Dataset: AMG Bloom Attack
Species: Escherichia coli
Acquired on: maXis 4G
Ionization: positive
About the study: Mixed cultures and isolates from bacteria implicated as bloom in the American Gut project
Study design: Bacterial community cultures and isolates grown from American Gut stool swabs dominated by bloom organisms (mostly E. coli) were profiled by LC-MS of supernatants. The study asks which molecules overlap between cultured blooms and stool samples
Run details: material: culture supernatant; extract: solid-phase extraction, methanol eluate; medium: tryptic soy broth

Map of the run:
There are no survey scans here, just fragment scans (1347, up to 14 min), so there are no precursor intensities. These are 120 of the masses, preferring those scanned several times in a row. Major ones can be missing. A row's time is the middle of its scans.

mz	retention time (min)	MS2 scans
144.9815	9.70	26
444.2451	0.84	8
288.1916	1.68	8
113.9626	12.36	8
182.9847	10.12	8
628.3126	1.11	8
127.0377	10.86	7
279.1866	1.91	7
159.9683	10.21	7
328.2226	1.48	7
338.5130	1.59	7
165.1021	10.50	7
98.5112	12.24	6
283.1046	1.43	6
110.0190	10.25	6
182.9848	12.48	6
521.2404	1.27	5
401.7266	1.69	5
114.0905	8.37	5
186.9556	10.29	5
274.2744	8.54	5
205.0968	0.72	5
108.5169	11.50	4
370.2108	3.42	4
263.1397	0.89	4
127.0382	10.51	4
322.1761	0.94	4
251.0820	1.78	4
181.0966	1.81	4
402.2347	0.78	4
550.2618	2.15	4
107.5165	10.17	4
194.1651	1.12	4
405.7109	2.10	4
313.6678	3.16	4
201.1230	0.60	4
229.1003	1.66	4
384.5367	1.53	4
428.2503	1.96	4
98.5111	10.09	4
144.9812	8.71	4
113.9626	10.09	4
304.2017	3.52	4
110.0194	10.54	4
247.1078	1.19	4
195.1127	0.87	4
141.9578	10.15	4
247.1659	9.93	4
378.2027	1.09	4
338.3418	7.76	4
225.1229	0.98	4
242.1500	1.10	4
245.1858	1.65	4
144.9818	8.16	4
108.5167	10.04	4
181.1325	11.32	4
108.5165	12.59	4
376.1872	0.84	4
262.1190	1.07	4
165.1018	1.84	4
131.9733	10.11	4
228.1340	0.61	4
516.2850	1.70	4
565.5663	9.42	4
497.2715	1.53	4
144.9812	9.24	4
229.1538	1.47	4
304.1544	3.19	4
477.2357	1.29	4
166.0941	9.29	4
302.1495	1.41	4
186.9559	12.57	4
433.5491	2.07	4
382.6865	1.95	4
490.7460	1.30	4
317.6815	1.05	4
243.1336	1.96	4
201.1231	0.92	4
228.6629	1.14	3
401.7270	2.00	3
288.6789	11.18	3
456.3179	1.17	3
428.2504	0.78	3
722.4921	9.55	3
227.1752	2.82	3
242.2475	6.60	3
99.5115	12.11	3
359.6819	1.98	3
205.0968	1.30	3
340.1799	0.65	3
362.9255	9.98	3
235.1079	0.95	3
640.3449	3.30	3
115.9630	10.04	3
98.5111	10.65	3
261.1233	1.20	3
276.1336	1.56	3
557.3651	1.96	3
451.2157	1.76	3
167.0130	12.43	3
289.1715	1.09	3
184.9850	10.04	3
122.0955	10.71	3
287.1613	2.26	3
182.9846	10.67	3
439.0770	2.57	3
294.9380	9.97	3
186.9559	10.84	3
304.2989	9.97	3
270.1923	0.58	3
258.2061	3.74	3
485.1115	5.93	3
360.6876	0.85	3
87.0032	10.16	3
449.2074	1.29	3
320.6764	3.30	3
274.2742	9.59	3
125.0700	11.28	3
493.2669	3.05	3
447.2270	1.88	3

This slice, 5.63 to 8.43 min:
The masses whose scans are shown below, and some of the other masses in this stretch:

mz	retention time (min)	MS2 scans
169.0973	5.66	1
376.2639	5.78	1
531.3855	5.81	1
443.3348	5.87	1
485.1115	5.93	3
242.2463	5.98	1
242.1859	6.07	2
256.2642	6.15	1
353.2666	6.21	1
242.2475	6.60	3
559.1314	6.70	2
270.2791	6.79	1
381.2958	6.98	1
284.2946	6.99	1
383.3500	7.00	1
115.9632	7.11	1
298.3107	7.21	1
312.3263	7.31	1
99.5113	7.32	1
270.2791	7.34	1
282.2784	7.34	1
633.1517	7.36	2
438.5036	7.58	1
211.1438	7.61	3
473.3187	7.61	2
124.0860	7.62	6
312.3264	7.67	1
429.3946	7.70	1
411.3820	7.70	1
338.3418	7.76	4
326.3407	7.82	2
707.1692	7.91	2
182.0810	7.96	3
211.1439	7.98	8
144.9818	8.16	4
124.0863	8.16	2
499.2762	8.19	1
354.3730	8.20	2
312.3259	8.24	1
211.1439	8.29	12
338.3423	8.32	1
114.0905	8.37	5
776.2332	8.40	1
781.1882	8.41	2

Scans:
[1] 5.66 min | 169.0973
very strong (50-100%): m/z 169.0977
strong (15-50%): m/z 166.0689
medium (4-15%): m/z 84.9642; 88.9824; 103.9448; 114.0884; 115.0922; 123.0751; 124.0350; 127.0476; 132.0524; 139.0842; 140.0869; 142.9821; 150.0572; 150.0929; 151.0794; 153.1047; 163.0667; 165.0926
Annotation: Ion formula probably C8H13N2O2+. This scan alone may not settle the call.

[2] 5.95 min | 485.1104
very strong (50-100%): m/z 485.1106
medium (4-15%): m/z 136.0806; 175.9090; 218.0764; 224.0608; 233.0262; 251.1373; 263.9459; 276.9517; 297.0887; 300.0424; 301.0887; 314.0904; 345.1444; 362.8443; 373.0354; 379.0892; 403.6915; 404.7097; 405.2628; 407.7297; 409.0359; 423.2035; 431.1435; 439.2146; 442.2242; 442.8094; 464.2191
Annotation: The ion is C23H21F3N2NaO3S+. This ion alone may not settle the call.
Peak formulas, by exact mass:
- 485.1106 C23H21F3N2NaO3S+ (precursor)
- 409.0359 C19H12F2N2NaO3S+

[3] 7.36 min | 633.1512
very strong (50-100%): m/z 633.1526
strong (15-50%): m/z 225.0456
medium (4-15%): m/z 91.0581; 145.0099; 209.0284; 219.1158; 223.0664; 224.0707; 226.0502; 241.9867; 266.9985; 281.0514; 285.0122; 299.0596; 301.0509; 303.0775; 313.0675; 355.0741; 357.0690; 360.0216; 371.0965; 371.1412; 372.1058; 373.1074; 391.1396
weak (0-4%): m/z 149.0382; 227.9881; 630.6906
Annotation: No confident formula. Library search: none.

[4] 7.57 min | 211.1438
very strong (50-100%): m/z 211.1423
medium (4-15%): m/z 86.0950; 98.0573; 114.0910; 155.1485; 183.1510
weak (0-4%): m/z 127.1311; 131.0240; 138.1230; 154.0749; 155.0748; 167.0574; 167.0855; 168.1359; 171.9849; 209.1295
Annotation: Tentatively Cyclo(proline-leucine), CC(C)CC1NC(=O)C2CCCN2C1=O or a related isomer (C11H18N2O2, [M+H]+).

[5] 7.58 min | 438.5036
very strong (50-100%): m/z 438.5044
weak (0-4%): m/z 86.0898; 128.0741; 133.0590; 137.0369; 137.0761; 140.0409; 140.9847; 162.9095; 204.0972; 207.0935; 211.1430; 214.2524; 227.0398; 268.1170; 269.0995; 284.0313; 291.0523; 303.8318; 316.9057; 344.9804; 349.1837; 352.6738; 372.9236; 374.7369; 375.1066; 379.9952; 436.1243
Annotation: Ion formula probably C30H64N+.

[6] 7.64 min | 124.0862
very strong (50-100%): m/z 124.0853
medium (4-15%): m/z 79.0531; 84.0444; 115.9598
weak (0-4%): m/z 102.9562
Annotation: The ion is C6H10N3+. This scan alone may not settle the call.

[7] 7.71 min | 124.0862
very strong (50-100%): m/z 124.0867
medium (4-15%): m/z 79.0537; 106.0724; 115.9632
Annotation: Ion formula probably C6H10N3+.

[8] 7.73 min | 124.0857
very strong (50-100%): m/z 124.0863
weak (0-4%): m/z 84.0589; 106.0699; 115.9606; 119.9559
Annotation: Ion formula probably C6H10N3+. This scan alone may not settle the call.

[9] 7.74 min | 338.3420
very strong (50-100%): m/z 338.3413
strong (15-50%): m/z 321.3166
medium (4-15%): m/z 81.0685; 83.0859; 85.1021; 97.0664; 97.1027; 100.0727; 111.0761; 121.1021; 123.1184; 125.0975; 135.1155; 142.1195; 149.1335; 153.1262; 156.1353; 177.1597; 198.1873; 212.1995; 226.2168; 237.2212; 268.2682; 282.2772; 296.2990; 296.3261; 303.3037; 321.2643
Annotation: Ion formula probably C22H44NO+.

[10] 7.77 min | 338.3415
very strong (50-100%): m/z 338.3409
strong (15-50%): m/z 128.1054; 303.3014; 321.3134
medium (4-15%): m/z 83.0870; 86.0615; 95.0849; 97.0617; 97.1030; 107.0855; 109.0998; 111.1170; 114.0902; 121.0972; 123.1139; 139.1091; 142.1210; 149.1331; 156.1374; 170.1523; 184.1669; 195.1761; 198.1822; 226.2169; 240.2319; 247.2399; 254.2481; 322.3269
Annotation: Tentatively the lipid FA 22:1 amide (C22H43NO, [M+H]+).
Peak formulas, by exact mass:
- 338.3409 C22H44NO+ (precursor)
- 321.3134 C22H41O+
- 303.3014 C22H39+
- 254.2481 C16H32NO+
- 240.2319 C15H30NO+
- 226.2169 C14H28NO+
- 198.1822 C12H24NO+
- 184.1669 C11H22NO+
- 170.1523 C10H20NO+
- 156.1374 C9H18NO+
- 142.1210 C8H16NO+
- 139.1091 C9H15O+
- 128.1054 C7H14NO+
- 114.0902 C6H12NO+
- 111.1170 C8H15+
- 109.0998 C8H13+
- 107.0855 C8H11+
- 95.0849 C7H11+

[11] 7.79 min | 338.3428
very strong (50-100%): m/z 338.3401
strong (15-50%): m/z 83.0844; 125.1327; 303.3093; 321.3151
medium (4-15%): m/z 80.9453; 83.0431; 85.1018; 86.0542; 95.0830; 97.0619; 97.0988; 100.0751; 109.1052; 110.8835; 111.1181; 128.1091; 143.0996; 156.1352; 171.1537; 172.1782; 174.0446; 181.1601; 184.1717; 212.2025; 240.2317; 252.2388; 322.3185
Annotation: Probably FA 22:1 amide, C22H43NO, as [M+H]+.

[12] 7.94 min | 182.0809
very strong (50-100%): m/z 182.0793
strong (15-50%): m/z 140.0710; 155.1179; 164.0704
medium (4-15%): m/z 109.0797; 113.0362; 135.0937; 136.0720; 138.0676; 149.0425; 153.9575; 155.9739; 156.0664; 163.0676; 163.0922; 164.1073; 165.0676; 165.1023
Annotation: Ion formula probably C9H12NO3+.

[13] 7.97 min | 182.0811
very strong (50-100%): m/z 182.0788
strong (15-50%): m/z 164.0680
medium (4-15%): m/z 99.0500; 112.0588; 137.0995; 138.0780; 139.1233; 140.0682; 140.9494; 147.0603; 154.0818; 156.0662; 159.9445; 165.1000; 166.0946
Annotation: Ion formula probably C9H12NO3+.

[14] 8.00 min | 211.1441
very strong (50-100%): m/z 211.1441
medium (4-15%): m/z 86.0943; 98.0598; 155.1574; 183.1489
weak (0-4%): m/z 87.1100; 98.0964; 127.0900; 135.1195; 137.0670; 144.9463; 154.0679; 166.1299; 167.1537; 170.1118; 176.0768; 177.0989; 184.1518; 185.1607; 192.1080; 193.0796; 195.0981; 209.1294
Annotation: C11H19N2O2+; most likely C11H18N2O2 as [M+H]+. No structure assigned.

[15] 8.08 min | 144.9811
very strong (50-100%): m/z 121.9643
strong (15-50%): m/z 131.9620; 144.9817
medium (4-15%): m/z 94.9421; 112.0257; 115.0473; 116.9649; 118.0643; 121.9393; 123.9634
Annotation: Likely inorganic or metal-containing ion.

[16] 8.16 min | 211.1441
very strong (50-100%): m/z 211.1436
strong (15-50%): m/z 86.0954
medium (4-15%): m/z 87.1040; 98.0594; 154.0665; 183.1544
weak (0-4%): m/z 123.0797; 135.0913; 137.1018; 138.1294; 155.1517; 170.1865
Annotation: C11H19N2O2+; most likely C11H18N2O2 as [M+H]+. No structure assigned.
Peak formulas, by exact mass:
- 211.1436 C11H19N2O2+ (precursor)
- 155.1517 C9H19N2+
- 135.0913 C8H11N2+
- 123.0797 C8H11O+
- 98.0594 C5H8NO+
- 86.0954 C5H12N+

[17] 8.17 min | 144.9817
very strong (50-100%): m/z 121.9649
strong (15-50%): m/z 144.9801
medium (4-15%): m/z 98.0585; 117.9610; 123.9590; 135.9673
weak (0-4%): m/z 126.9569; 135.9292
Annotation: Likely inorganic or metal-containing ion.

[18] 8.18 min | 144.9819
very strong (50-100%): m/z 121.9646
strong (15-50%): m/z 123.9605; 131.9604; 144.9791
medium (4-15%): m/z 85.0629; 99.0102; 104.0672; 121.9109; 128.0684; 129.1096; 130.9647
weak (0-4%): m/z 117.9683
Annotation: Likely inorganic or metal-containing ion.

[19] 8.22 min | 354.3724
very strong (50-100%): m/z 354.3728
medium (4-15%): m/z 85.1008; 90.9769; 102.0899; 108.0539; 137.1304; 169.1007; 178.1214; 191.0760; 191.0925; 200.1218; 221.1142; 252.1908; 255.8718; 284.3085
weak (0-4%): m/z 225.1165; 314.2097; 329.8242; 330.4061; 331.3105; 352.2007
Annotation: Ion formula probably C23H48NO+. This scan alone may not settle the call.

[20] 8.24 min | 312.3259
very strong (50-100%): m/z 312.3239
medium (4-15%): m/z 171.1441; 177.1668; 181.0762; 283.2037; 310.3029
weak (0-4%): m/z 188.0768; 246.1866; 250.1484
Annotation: Ion formula probably C20H42NO+. This scan alone may not settle the call.

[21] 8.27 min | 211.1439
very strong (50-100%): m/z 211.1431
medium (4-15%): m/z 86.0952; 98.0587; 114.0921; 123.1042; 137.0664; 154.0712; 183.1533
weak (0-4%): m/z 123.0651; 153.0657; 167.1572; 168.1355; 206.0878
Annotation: Tentatively Cyclo(proline-leucine), CC(C)CC1NC(=O)C2CCCN2C1=O or a related isomer (C11H18N2O2, [M+H]+).
Possible structures for C11H18N2O2 [M+H]+ (probability):
- 39% Cyclo(proline-leucine), CC(C)CC1NC(=O)C2CCCN2C1=O
- 14% CCCCC1NC(=O)C2CCCN2C1=O
- 47% other
Peak formulas, by exact mass:
- 211.1431 C11H19N2O2+ (precursor)
- 168.1355 C10H18NO+
- 153.0657 C7H9N2O2+
- 114.0921 C6H12NO+
- 98.0587 C5H8NO+
- 86.0952 C5H12N+

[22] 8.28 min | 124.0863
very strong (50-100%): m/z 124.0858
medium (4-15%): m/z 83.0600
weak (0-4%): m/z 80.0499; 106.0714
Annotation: Ion formula probably C6H10N3+.
Peak formulas, by exact mass:
- 124.0858 C6H10N3+ (precursor)
- 83.0600 C4H7N2+
- 80.0499 C5H6N+

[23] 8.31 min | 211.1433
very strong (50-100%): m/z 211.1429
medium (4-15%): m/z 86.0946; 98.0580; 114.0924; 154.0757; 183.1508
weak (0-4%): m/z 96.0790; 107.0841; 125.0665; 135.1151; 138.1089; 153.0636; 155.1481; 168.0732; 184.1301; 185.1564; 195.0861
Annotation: Tentatively Cyclo(proline-leucine), CC(C)CC1NC(=O)C2CCCN2C1=O or a related isomer (C11H18N2O2, [M+H]+).
Possible structures for C11H18N2O2 [M+H]+ (probability):
- 39% Cyclo(proline-leucine), CC(C)CC1NC(=O)C2CCCN2C1=O
- 4% CCCCC1NC(=O)C2CCCN2C1=O
- 57% other
Peak formulas, by exact mass:
- 211.1429 C11H19N2O2+ (precursor)
- 184.1301 C10H18NO2+
- 153.0636 C7H9N2O2+
- 135.1151 C10H15+
- 107.0841 C8H11+
- 98.0580 C5H8NO+
- 96.0790 C6H10N+
- 86.0946 C5H12N+

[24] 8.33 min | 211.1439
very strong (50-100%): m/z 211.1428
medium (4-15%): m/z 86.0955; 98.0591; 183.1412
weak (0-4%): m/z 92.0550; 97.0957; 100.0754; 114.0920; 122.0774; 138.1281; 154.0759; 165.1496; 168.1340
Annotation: C11H19N2O2+; most likely C11H18N2O2 as [M+H]+. No structure assigned.
Possible structures for C11H18N2O2 [M+H]+ (probability):
- 13% Cyclo(proline-leucine), CC(C)CC1NC(=O)C2CCCN2C1=O
- 87% other
Peak formulas, by exact mass:
- 211.1428 C11H19N2O2+ (precursor)
- 138.1281 C9H16N+
- 114.0920 C6H12NO+
- 100.0754 C5H10NO+
- 98.0591 C5H8NO+
- 86.0955 C5H12N+

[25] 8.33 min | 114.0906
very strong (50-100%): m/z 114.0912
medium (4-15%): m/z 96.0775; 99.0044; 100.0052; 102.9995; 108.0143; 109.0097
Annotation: The ion is C6H12NO+. This scan alone may not settle the call.

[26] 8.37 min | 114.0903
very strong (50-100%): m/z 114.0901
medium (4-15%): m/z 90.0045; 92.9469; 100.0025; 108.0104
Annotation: Ion formula probably C6H12NO+. This scan alone may not settle the call.

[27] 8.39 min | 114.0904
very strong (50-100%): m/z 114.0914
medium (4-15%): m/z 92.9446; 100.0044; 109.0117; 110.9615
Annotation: Ion formula probably C6H12NO+.

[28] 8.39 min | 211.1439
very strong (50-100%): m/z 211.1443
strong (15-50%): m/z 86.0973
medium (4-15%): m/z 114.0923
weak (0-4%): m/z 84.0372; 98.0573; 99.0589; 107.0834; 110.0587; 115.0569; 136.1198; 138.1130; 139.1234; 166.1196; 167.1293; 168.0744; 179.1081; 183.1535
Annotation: Ion formula probably C11H19N2O2+.

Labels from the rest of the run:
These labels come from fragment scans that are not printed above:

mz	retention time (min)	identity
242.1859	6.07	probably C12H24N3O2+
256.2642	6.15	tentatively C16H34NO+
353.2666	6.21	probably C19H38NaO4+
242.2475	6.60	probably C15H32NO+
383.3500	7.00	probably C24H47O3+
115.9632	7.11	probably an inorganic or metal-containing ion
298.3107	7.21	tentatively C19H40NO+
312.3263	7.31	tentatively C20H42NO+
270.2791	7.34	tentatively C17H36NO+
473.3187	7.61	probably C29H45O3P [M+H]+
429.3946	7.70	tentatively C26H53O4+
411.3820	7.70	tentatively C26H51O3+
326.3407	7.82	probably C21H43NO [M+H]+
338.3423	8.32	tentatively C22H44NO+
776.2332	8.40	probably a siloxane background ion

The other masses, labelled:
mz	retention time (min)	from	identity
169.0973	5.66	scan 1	tentatively C8H13N2O2+
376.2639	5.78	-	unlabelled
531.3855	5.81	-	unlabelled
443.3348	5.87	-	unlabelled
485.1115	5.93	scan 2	probably C23H21F3N2NaO3S+
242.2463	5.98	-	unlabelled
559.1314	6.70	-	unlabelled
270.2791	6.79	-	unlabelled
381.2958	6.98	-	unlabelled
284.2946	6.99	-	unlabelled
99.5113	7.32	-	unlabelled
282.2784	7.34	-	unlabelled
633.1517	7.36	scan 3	unlabelled
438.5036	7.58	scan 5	tentatively C30H64N+
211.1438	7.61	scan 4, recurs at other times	tentatively Cyclo(proline-leucine) or an isomer, C11H18N2O2 [M+H]+ (perhaps background, or a peak's tail)
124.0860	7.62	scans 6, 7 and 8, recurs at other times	probably C6H10N3+ (perhaps background, or a peak's tail)
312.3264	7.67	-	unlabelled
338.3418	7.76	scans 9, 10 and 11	likely FA 22:1 amide, C22H43NO [M+H]+, usually a lab contaminant
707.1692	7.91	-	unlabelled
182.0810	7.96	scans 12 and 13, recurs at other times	tentatively C9H12NO3+ (perhaps background, or a peak's tail)
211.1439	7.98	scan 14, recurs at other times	probably C11H18N2O2 [M+H]+ (perhaps background, or a peak's tail)
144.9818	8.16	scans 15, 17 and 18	probably an inorganic or metal-containing ion
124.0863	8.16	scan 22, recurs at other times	tentatively C6H10N3+ (perhaps background, or a peak's tail)
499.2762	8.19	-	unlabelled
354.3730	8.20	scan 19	tentatively C23H48NO+
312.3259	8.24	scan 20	tentatively C20H42NO+
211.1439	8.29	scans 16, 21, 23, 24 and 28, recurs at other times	tentatively Cyclo(proline-leucine) or an isomer, C11H18N2O2 [M+H]+ (perhaps background, or a peak's tail)
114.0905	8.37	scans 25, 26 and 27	probably C6H12NO+
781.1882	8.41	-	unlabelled